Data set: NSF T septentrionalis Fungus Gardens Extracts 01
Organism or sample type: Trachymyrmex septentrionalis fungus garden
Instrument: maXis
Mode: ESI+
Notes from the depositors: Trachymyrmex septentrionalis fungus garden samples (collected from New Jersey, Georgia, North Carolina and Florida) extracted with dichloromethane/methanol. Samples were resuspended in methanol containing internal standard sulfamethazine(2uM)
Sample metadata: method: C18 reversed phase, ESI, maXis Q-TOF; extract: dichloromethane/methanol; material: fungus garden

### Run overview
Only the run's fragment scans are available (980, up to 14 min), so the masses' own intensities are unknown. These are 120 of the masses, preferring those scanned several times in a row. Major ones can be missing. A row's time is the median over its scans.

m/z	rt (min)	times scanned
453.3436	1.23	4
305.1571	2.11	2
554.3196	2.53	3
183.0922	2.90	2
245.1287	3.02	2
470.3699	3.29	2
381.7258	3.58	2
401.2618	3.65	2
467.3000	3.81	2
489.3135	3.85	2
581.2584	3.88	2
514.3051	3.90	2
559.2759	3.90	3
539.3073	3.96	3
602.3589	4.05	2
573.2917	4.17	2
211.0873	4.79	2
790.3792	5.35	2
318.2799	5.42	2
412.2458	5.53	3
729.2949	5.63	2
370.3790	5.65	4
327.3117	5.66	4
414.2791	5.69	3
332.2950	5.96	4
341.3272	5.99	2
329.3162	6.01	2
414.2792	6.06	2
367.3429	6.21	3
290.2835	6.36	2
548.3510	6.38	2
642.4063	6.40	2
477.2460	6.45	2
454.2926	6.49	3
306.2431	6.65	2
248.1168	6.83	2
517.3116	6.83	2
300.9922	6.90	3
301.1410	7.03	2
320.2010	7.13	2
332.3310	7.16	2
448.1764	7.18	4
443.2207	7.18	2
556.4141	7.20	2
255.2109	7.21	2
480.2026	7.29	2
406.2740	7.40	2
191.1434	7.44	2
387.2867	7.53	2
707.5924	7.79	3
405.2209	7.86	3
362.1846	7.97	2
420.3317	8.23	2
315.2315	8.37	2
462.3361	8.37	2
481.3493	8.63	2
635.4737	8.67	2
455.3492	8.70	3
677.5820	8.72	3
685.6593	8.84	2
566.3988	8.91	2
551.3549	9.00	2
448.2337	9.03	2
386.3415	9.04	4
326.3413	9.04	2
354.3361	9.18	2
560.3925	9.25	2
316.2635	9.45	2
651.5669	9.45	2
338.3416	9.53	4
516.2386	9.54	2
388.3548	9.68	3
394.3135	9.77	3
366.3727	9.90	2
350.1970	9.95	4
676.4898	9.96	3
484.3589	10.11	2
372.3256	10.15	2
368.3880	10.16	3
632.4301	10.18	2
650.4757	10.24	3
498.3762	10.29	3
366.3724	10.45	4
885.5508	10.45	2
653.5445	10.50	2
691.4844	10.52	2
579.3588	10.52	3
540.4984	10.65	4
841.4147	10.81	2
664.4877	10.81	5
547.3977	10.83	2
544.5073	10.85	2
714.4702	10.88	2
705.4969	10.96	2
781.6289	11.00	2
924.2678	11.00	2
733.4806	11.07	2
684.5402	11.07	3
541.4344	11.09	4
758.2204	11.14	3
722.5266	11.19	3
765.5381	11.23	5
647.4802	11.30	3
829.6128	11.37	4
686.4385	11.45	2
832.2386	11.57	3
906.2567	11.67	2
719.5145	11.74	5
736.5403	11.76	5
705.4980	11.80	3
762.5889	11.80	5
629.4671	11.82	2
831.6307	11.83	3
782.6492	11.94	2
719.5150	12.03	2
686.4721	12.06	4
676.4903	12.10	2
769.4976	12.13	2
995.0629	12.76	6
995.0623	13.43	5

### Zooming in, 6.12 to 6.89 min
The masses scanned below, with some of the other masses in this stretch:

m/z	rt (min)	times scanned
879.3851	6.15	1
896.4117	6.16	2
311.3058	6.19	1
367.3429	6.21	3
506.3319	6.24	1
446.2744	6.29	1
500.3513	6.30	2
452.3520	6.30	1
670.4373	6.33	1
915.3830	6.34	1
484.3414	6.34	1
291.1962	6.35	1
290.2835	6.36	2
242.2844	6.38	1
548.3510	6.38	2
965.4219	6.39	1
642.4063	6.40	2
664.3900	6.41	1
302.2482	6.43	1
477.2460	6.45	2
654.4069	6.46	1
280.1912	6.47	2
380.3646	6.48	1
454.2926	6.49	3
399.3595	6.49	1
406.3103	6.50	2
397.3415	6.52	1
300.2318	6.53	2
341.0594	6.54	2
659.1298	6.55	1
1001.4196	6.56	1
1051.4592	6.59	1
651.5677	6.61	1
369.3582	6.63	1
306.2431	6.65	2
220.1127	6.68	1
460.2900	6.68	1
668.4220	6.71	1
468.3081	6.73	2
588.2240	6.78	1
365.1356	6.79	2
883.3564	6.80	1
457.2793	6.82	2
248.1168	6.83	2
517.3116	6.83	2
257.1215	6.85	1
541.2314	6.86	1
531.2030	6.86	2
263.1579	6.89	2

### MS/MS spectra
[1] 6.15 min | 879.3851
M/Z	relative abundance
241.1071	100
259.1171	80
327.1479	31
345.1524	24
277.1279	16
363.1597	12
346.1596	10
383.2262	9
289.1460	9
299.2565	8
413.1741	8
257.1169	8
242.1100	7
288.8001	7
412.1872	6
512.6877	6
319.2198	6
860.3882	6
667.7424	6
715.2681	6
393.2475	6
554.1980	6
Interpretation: Ion formula probably C40H63O21+. (p = 0.81).
Fragment ions:
241.1071: C12H17O5+
257.1169: C16H17O3+
259.1171: C12H19O6+
277.1279: C12H21O7+
299.2565: C18H35O3+
345.1524: C16H25O8+
363.1597: C23H23O4+
383.2262: C17H35O9+
393.2475: C19H37O8+
413.1741: C27H25O4+
715.2681: C29H47O20+
Ranked candidates for C40H62O21 [M+H]+:
CC(O)CC(=O)OC(C)CC(=O)OC(C)CC(=O)OC(C)CC(=O)OC(C)CC(=O)OC(C)CC(=O)OC(C)CC(=O)OC(C)CC(=O)OC(C)CC(=O)OC(C)CC(=O)O: 0.18
none of these: 0.82

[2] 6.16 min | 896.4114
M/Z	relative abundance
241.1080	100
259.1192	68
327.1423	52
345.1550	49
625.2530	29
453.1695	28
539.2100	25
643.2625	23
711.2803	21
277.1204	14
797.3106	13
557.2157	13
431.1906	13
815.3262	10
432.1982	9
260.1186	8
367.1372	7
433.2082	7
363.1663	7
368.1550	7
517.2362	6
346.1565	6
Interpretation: Ion formula probably C40H66NO21+. Another ion of the same compound would help confirm this. (p = 0.79).
Fragment ions:
259.1192: C15H17NO3+•
327.1423: C16H23O7+
345.1550: C16H25O8+
363.1663: C16H27O9+
367.1372: C18H23O8+
368.1550: C14H26NO10+
431.1906: C20H31O10+
433.2082: C20H33O10+
453.1695: C29H25O5+
539.2100: C26H35O12+
625.2530: C23H45O19+
643.2625: C23H47O20+

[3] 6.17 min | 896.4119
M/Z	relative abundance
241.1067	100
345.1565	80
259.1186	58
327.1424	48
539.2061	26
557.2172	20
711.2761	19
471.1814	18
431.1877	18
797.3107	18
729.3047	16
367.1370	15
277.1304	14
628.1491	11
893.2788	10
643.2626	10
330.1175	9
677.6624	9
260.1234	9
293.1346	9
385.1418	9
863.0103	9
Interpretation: Ion formula probably C40H66NO21+. Another ion of the same compound would help confirm this. (p = 0.77).
Fragment ions:
241.1067: C12H17O5+
259.1186: C12H19O6+
277.1304: C15H19NO4+•
327.1424: C16H23O7+
330.1175: C14H20NO8+
345.1565: C19H23NO5+•
367.1370: C18H23O8+
385.1418: C25H21O4+
431.1877: C30H25NO2+•
471.1814: C29H27O6+
628.1491: C23H32O20+•
643.2626: C23H47O20+
729.3047: C30H51NO19+•

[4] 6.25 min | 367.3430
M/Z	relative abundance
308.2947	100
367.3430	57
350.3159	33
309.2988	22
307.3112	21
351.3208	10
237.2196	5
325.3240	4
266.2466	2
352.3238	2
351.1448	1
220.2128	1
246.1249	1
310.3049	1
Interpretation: C21H43N4O+; most likely C21H42N4O as [M+H]+. No structure assigned. (p = 0.98).
Fragment ions:
307.3112: C20H39N2+ (loss of CH4N2O)
308.2947: C20H38NO+ (loss of CH5N3)
350.3159: C21H40N3O+ (loss of NH3)
367.3430: C21H43N4O+ precursor
Ranked candidates for C21H42N4O [M+H]+:
N-[2-(diaminomethylideneamino)ethyl]octadec-9-enamide, CCCCCCCCC=CCCCCCCCC(=O)NCCN=C(N)N: 0.17
CCCCCCC=CCCCCCCCCNC(=O)CCCN=C(N)N (in silico): 0.03
none of these: 0.80

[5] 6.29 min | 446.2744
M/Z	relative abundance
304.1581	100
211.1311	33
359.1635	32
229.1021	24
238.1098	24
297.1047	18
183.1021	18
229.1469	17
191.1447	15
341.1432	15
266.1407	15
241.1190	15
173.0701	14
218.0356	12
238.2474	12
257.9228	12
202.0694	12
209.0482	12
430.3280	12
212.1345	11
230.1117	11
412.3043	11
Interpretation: Ion formula probably C22H40NO8+. A better scan would help confirm this. Some main peaks are unassigned, so the spectrum may be mixed.

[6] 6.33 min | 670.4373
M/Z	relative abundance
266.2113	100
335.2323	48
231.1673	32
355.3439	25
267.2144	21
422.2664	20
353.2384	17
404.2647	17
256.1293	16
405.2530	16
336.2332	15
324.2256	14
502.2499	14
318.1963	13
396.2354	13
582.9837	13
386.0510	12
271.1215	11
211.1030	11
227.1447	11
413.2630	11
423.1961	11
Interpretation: Ion formula probably C33H60N5O9+. (p = 0.57).
Fragment ions:
211.1030: C5H15N4O5+
256.1293: C11H18N3O4+
266.2113: C16H28NO2+
271.1215: C19H15N2+
318.1963: C21H24N3+
335.2323: C19H31N2O3+
353.2384: C14H33N4O6+
355.3439: C20H43N4O+
423.1961: C15H29N5O9+•
502.2499: C21H36N5O9+
Ranked candidates for C33H59N5O9 [M+H]+:
Stephensiolide I, CCCCCCCCCCCC(=O)NC1C(=O)NC(CO)C(=O)NC(CO)C(=O)NC(C(C)C)C(=O)NC(C(C)CC)C(=O)OC1C: 0.30
none of these: 0.70

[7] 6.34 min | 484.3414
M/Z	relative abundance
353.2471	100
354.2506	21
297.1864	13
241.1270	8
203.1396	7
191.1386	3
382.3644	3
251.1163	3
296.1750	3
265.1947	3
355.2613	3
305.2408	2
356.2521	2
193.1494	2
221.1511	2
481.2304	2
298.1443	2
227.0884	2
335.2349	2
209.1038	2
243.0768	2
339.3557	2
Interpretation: Ion formula probably C30H46NO4+. (p = 0.78).
Fragment ions:
353.2471: C24H33O2+

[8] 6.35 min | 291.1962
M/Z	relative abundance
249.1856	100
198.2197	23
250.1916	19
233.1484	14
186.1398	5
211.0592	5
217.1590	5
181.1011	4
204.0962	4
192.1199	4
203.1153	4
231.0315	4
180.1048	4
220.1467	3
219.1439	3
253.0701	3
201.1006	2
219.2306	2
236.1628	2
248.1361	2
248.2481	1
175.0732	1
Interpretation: Composition C18H27O3+; not identified further. A better scan would help confirm this. (p = 0.91).
Fragment ions:
217.1590: C15H21O+ (loss of C3H6O2)
249.1856: C16H25O2+ (loss of C2H2O)
Ranked candidates for C18H26O3 [M+H]+:
Inocoterone acetate, CCC1=C2CCC3(C)C(OC(C)=O)CCC3C2CCC1=O: 0.10
none of these: 0.90

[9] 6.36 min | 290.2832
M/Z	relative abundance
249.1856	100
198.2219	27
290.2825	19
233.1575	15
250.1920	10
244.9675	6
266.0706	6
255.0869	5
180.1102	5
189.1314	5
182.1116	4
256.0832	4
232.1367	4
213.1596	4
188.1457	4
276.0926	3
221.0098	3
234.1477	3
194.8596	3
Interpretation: Ion formula probably C20H36N+. Some main peaks are unassigned, so the spectrum may be mixed.

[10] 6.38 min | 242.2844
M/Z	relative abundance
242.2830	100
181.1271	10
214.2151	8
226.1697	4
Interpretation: Ion formula probably C16H36N+.

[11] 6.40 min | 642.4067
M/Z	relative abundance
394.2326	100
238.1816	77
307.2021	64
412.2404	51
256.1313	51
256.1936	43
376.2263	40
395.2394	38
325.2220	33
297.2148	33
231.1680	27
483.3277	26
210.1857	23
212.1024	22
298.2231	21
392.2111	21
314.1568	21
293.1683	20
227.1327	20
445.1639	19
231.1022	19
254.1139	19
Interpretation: Ion formula probably C31H56N5O9+. (p = 0.79).
Fragment ions:
210.1857: C13H24NO+
212.1024: C9H14N3O3+
231.1022: C14H15O3+
254.1139: C11H16N3O4+
256.1936: C17H24N2+•
297.2148: C14H27N5O2+•
298.2231: C14H28N5O2+
307.2021: C17H27N2O3+
394.2326: C20H32N3O5+
395.2394: C17H35N2O8+
412.2404: C15H34N5O8+
483.3277: C22H47N2O9+
Ranked candidates for C31H55N5O9 [M+H]+:
Stephensiolide D, CCCCCCCCCC(=O)NC1C(=O)NC(CO)C(=O)NC(CO)C(=O)NC(C(C)C)C(=O)NC(C(C)CC)C(=O)OC1C: 0.29
none of these: 0.71

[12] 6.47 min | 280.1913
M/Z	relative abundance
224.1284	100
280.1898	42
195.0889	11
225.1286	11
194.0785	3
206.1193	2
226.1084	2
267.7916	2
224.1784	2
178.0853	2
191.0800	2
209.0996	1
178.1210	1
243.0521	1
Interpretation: Ion formula probably C16H26NO3+. A better scan would help confirm this. (p = 0.82).
Fragment ions:
195.0889: C10H13NO3+•
224.1284: C12H18NO3+ (loss of C4H8)
280.1898: C16H26NO3+ precursor

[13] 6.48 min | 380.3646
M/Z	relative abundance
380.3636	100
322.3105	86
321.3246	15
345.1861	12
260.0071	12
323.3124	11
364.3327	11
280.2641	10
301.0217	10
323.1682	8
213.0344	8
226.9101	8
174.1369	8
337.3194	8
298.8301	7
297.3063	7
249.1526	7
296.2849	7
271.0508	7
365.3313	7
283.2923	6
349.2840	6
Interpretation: Ranked ion formulas (unconfirmed): C23H46N3O+ 0.09. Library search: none.

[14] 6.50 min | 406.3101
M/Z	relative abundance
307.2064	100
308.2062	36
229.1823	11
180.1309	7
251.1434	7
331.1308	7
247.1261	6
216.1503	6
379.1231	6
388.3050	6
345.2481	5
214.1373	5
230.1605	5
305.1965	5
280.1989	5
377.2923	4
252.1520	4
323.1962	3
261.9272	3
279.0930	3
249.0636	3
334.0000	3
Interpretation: Ion formula probably C28H40NO+. (p = 0.59).
Fragment ions:
229.1823: C16H23N+•
251.1434: C18H19O+
307.2064: C22H27O+ (loss of C6H13N)

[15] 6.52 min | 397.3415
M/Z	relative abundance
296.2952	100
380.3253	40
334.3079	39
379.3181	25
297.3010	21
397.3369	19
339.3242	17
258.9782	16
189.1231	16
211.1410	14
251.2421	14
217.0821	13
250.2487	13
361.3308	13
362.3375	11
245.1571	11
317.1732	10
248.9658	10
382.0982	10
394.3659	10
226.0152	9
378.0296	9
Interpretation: Ion formula probably C23H45N2O3+. A better scan would help confirm this.

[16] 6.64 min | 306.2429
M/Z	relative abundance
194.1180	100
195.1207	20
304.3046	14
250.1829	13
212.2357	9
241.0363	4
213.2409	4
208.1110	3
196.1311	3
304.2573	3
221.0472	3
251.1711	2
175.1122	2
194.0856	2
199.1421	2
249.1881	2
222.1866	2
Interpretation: Ion formula probably C19H32NO2+. A better scan would help confirm this. (p = 0.79).
Fragment ions:
194.1180: C11H16NO2+

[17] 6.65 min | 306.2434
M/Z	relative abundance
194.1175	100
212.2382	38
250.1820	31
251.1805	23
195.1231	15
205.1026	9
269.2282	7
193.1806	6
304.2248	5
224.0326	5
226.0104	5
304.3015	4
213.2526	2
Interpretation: Ion formula probably C19H32NO2+. A better scan would help confirm this.

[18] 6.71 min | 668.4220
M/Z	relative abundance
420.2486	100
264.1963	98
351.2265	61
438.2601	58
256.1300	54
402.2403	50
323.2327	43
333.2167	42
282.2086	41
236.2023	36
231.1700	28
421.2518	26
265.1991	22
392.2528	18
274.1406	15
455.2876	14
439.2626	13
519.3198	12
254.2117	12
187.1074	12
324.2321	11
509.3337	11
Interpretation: [M+H]+ of C33H57N5O9; a weak lead is Stephensiolide F, CCCCCCC=CCCCC(=O)NC1C(=O)NC(CO)C(=O)NC(CO)C(=O)NC(C(C)C)C(=O)NC(C(C)CC)C(=O)OC1C or something close to it. (p = 0.51).
Fragment ions:
187.1074: C8H15N2O3+
231.1700: C11H23N2O3+
254.2117: C15H28NO2+
264.1963: C16H26NO2+
282.2086: C19H26N2+•
323.2327: C18H31N2O3+
324.2321: C22H30NO+
333.2167: C19H29N2O3+
351.2265: C19H31N2O4+
392.2528: C21H34N3O4+
420.2486: C22H34N3O5+
438.2601: C22H36N3O6+
509.3337: C26H45N4O6+
Ranked candidates for C33H57N5O9 [M+H]+:
Stephensiolide F, CCCCCCC=CCCCC(=O)NC1C(=O)NC(CO)C(=O)NC(CO)C(=O)NC(C(C)C)C(=O)NC(C(C)CC)C(=O)OC1C: 0.27
none of these: 0.73

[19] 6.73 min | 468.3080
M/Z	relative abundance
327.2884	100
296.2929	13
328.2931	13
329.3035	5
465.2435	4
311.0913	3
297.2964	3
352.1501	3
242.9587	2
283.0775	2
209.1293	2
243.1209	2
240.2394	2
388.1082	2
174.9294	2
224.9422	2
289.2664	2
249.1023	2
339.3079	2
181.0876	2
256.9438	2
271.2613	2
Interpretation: LPE 17:0, C22H46NO7P, [M+H]+; lysophosphatidylethanolamine by its class-specific fragments. The spectrum gives chain length, not branching or attachment site.
Fragment ions:
327.2884: C20H39O3+
329.3035: C20H41O3+

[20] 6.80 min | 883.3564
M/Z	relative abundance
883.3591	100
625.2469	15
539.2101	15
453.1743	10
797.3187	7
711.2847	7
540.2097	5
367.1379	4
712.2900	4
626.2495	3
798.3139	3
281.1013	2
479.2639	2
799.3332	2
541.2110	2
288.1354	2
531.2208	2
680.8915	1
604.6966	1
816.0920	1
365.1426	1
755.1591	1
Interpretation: Ion formula probably C40H60NaO20+. (p = 0.65).
Fragment ions:
281.1013: C14H17O6+
288.1354: C17H20O4+•
367.1379: C18H23O8+
479.2639: C26H39O8+
799.3332: C36H56NaO18+ (loss of C4H4O2)
883.3591: C40H60NaO20+ precursor

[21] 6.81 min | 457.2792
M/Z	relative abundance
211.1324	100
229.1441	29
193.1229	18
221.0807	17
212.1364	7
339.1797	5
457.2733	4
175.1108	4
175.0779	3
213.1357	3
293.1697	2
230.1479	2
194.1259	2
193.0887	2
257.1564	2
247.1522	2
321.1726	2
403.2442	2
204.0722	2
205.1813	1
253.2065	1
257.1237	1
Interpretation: Composition C24H41O8+; not identified further. (p = 0.97).
Fragment ions:
193.1229: C12H17O2+
211.1324: C12H19O3+
221.0807: C12H13O4+
229.1441: C12H21O4+
339.1797: C18H27O6+

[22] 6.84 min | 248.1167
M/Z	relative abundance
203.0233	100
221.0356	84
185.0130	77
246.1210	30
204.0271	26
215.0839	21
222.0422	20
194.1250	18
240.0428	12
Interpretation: Ion formula probably C10H19ClN3O2+. A better scan would help confirm this. Some main peaks are unassigned, so the spectrum may be mixed.

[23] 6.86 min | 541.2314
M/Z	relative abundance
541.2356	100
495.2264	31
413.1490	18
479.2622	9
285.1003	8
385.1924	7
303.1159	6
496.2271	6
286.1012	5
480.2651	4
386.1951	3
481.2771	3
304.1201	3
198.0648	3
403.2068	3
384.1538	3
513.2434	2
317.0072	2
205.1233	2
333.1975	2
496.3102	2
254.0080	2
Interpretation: Neutral losses: CH2O2 to 495.2264. Ranked ion formulas (unconfirmed): C24H37N4O8S+ 0.14. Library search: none.

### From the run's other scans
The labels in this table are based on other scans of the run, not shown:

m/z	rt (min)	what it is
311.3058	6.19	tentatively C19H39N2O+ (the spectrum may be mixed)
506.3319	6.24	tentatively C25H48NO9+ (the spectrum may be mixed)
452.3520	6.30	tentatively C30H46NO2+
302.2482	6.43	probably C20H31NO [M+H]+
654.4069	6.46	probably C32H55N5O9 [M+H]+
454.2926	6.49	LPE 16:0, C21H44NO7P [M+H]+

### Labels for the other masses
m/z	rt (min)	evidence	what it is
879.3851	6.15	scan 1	tentatively C40H63O21+
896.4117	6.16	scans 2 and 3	tentatively C40H66NO21+
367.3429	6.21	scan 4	probably C21H42N4O [M+H]+
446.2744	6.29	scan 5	tentatively C22H40NO8+ (the spectrum may be mixed)
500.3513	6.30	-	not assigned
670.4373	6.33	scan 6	tentatively C33H60N5O9+
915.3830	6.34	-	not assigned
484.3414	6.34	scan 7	tentatively C30H46NO4+
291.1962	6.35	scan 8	probably C18H27O3+
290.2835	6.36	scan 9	tentatively C20H36N+ (the spectrum may be mixed)
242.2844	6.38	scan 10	tentatively C16H36N+
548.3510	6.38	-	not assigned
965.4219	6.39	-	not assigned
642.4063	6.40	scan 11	tentatively C31H56N5O9+
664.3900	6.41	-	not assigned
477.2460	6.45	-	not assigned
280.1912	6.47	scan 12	tentatively C16H26NO3+
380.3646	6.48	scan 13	not assigned
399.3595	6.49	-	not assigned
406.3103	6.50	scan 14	tentatively C28H40NO+
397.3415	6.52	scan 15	tentatively C23H45N2O3+
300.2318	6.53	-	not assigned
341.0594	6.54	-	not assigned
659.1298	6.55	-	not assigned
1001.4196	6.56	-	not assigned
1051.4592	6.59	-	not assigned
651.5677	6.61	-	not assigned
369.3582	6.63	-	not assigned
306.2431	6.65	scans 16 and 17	tentatively C19H32NO2+
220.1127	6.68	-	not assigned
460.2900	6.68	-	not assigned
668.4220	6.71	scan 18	tentatively Stephensiolide F or an isomer, C33H57N5O9 [M+H]+
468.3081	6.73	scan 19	LPE 17:0, C22H46NO7P [M+H]+
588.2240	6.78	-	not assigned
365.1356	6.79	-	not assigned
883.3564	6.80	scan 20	tentatively C40H60NaO20+
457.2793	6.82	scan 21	C24H41O8+
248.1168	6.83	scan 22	tentatively C10H19ClN3O2+ (the spectrum may be mixed)
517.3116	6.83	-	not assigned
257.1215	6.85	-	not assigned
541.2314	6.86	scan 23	not assigned
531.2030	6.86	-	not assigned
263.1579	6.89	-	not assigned